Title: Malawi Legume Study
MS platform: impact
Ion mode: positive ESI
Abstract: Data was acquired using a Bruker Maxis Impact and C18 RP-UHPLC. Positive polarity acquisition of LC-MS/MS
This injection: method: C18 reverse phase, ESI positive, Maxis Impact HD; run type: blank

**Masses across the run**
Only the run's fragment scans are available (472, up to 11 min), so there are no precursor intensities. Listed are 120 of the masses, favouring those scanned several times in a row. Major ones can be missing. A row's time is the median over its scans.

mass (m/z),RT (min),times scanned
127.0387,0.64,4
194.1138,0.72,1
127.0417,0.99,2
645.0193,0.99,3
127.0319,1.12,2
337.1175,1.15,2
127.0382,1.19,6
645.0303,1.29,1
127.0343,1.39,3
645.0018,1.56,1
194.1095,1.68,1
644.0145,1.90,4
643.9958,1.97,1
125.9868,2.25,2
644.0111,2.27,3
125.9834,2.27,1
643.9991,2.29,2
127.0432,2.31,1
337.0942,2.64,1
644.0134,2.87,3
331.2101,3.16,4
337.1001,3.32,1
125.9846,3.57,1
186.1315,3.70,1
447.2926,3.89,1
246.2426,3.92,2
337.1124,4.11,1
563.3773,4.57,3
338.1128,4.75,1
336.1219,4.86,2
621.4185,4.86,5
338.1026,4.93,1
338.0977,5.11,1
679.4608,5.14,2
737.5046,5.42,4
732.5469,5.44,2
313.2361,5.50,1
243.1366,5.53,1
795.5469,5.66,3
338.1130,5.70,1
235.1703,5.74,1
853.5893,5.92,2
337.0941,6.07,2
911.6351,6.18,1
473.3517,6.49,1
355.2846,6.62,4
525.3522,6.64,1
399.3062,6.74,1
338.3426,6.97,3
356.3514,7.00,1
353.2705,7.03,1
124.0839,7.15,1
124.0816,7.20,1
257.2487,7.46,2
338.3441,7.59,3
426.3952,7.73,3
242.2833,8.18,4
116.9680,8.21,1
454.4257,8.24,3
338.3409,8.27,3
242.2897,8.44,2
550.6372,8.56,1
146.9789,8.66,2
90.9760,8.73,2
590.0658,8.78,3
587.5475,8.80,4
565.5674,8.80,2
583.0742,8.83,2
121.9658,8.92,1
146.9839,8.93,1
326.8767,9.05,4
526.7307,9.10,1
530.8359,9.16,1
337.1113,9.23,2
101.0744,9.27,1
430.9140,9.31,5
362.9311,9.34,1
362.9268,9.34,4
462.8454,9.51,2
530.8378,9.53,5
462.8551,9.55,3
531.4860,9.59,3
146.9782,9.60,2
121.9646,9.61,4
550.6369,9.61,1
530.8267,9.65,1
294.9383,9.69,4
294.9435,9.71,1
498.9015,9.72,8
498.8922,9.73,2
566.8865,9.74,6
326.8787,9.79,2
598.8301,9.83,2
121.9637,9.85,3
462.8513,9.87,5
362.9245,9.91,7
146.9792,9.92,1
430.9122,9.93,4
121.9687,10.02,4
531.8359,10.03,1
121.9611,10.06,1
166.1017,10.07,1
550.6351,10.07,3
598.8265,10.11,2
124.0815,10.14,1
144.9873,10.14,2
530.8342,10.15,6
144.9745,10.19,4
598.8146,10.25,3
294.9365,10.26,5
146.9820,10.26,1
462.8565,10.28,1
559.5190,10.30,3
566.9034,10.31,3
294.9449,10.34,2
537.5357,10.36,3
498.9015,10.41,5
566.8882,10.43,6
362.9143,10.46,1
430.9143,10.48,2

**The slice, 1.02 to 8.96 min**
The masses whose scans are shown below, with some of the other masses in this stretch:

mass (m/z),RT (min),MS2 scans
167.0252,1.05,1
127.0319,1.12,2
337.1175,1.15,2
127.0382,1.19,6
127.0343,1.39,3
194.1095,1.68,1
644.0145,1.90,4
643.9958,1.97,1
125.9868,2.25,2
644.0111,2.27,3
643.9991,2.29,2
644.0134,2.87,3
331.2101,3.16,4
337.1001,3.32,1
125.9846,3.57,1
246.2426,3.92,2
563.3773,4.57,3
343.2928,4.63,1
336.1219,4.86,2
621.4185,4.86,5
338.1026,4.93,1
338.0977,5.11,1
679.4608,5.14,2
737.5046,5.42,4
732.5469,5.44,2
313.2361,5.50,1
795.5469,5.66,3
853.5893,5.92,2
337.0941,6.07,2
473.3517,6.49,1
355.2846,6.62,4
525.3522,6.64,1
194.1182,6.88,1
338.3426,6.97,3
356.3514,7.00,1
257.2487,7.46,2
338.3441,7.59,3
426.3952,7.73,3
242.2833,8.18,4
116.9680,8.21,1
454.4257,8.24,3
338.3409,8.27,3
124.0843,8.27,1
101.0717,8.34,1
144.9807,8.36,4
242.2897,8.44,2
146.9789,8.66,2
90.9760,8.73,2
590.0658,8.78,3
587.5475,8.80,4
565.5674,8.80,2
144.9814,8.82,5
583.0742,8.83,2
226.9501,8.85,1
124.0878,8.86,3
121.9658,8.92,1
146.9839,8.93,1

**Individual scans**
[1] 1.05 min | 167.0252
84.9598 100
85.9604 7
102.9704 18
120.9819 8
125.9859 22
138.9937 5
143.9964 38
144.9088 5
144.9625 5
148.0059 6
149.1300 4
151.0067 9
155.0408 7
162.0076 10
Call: Likely inorganic or metal-containing ion.

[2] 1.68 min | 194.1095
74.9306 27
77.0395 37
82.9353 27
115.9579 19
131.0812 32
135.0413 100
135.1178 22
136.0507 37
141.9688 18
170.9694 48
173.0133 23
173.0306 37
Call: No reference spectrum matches. No confident formula.

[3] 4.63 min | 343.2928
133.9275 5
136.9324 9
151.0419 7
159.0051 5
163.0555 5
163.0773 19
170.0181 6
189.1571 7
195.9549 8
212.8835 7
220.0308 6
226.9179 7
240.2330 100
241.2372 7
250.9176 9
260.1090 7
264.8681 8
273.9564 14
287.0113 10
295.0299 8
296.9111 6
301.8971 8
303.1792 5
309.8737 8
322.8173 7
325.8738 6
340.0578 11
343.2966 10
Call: The ion is C19H39N2O3+. Likely class: Carboxylic acids and derivatives. A better scan would help confirm this.
Annotated peaks: 240.2330 C15H30NO+ | 343.2966 C19H39N2O3+ precursor

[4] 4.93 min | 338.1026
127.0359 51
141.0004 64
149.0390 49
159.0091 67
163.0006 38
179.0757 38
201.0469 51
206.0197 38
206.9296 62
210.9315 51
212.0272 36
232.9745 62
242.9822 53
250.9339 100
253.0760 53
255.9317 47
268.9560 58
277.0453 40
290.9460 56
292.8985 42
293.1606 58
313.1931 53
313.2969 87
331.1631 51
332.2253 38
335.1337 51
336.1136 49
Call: Tentative composition C17H18F2NO2S+.

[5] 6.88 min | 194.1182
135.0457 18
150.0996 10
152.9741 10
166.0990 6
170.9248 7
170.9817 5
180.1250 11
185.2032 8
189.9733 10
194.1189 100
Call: Tentative composition C11H16NO2+.

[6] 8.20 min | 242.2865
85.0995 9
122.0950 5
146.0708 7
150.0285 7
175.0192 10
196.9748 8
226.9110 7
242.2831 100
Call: Tentative composition C16H36N+. A better scan would help confirm this.

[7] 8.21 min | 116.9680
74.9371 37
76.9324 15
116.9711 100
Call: Likely inorganic or metal-containing ion. A better scan would help confirm this.

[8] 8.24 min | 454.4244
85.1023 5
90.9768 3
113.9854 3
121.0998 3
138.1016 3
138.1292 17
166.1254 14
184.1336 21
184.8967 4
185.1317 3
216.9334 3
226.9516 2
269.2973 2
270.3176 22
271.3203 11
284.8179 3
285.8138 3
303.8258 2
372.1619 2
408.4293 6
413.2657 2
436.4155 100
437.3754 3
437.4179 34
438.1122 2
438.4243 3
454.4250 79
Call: The ion is C28H56NO3+. A better scan would help confirm this.
Annotated peaks: 85.1023 C6H13+ | 184.1336 C10H18NO2+ | 270.3176 C18H40N+ | 436.4155 C28H54NO2+ (H2O lost) | 454.4250 C28H56NO3+ precursor

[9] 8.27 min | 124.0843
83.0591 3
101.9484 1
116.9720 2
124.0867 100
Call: Tentative composition C6H10N3+.

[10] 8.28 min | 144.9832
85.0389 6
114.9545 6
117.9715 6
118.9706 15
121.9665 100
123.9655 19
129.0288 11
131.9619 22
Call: Tentative composition C5H2N2NaS+. A better scan would help confirm this. Much of the strong signal is not assigned to this ion.

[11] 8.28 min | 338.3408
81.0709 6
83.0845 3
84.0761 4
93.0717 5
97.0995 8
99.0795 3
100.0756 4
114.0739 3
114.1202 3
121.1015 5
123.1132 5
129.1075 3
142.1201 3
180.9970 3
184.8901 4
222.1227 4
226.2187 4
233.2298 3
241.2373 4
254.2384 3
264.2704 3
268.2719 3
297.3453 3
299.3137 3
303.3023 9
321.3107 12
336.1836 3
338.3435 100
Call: Tentative composition C22H44NO+.

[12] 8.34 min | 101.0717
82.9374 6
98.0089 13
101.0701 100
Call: Tentative composition C4H9N2O+. A better scan would help confirm this.

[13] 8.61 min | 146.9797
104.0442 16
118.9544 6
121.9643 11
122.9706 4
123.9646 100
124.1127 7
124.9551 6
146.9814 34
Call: Likely inorganic or metal-containing ion.

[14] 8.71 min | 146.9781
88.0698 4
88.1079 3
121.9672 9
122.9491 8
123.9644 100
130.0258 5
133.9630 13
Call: Likely inorganic or metal-containing ion.

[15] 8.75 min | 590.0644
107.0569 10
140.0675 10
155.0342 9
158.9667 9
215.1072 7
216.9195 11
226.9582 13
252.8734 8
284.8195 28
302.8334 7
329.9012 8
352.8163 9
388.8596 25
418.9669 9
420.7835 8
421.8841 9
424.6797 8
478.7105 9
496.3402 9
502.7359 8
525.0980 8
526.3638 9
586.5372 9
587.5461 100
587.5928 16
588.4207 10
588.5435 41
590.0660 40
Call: Likely inorganic or metal-containing ion. A better scan would help confirm this.

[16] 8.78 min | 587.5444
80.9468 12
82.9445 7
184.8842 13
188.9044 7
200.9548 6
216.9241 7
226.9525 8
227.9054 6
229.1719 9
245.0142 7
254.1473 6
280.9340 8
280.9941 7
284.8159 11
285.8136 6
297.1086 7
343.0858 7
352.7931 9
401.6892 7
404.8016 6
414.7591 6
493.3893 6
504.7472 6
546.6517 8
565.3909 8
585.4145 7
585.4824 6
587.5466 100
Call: Tentative composition C36H72N2NaO2+. This ion alone may not settle the call.

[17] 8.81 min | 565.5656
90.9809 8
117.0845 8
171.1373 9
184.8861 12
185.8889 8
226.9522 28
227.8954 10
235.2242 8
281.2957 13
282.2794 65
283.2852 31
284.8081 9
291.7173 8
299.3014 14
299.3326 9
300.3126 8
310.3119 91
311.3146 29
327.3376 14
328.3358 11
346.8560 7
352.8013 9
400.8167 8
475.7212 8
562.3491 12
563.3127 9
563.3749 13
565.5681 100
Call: Tentative composition C36H73N2O2+. A better scan would help confirm this.
Annotated peaks: 171.1373 C10H19O2+ | 281.2957 C18H37N2+ | 282.2794 C18H36NO+ | 299.3326 C20H43O+ | 310.3119 C20H40NO+ | 327.3376 C20H43N2O+ | 565.5681 C36H73N2O2+ precursor
Ranked candidates for C36H72N2O2 [M+H]+: N-[2-(hexadecanoylamino)ethyl]octadecanamide, CCCCCCCCCCCCCCCCCC(=O)NCCNC(=O)CCCCCCCCCCCCCCC (0.15) | N-[4-(hexadecanoylamino)butyl]hexadecanamide, CCCCCCCCCCCCCCCC(=O)NCCCCNC(=O)CCCCCCCCCCCCCCC (0.07) | something else (0.78)

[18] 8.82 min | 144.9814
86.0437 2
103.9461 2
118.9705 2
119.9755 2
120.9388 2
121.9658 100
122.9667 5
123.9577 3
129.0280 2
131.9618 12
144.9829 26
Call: Likely inorganic or metal-containing ion.

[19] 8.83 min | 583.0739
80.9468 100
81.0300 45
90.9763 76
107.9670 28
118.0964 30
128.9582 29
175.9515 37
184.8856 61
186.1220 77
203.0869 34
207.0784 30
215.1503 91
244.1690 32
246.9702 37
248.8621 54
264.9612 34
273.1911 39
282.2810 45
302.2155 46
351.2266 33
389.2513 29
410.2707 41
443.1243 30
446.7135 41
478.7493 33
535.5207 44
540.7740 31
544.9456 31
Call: Likely inorganic or metal-containing ion. A better scan would help confirm this.

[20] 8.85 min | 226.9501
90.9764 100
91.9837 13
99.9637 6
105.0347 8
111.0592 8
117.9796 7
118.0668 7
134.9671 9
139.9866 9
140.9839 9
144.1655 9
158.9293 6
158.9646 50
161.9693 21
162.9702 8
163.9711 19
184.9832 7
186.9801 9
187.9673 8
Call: Likely salt cluster ion.

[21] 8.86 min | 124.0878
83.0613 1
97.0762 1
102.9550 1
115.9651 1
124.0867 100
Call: Tentative composition C6H10N3+. A better scan would help confirm this.

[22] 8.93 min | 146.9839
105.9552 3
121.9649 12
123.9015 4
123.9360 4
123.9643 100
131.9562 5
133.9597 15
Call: Likely inorganic or metal-containing ion.

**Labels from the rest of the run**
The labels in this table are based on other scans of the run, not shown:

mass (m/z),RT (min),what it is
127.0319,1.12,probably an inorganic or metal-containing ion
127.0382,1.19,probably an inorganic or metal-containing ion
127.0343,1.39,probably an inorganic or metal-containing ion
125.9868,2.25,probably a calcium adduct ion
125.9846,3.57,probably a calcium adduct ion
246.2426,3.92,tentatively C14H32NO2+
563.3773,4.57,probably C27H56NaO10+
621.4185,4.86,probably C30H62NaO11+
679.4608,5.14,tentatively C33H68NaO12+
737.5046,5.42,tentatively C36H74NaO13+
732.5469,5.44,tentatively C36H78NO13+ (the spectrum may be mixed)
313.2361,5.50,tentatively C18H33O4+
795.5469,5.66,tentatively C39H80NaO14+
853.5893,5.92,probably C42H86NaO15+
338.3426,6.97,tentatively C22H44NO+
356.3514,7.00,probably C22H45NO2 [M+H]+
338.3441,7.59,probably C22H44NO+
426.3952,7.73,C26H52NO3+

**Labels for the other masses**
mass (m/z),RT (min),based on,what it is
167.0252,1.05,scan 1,probably an inorganic or metal-containing ion
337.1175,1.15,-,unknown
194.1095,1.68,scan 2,unknown
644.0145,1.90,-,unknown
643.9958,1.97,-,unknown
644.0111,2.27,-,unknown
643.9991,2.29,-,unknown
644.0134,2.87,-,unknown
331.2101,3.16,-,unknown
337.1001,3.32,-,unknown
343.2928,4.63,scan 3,probably C19H39N2O3+
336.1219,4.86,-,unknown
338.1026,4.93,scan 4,tentatively C17H18F2NO2S+
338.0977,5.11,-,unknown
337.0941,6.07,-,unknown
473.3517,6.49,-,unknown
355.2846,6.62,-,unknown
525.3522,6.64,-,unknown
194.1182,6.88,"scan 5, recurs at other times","tentatively C11H16NO2+ (perhaps background, or a peak's tail)"
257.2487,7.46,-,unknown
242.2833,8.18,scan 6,tentatively C16H36N+
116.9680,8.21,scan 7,probably an inorganic or metal-containing ion
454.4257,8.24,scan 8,probably C28H56NO3+
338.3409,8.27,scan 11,tentatively C22H44NO+
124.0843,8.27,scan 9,tentatively C6H10N3+
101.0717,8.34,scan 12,tentatively C4H9N2O+
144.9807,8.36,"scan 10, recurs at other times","tentatively C5H2N2NaS+ (the spectrum may be mixed) (perhaps background, or a peak's tail)"
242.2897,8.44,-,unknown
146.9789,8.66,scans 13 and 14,probably an inorganic or metal-containing ion
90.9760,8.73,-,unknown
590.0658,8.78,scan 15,probably an inorganic or metal-containing ion
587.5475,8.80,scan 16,tentatively C36H72N2NaO2+
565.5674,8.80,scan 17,tentatively C36H73N2O2+
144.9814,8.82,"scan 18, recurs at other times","probably an inorganic or metal-containing ion (perhaps background, or a peak's tail)"
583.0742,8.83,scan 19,probably an inorganic or metal-containing ion
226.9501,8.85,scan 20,probably a salt cluster ion
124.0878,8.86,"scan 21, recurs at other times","tentatively C6H10N3+ (perhaps background, or a peak's tail)"
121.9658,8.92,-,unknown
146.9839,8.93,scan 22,probably an inorganic or metal-containing ion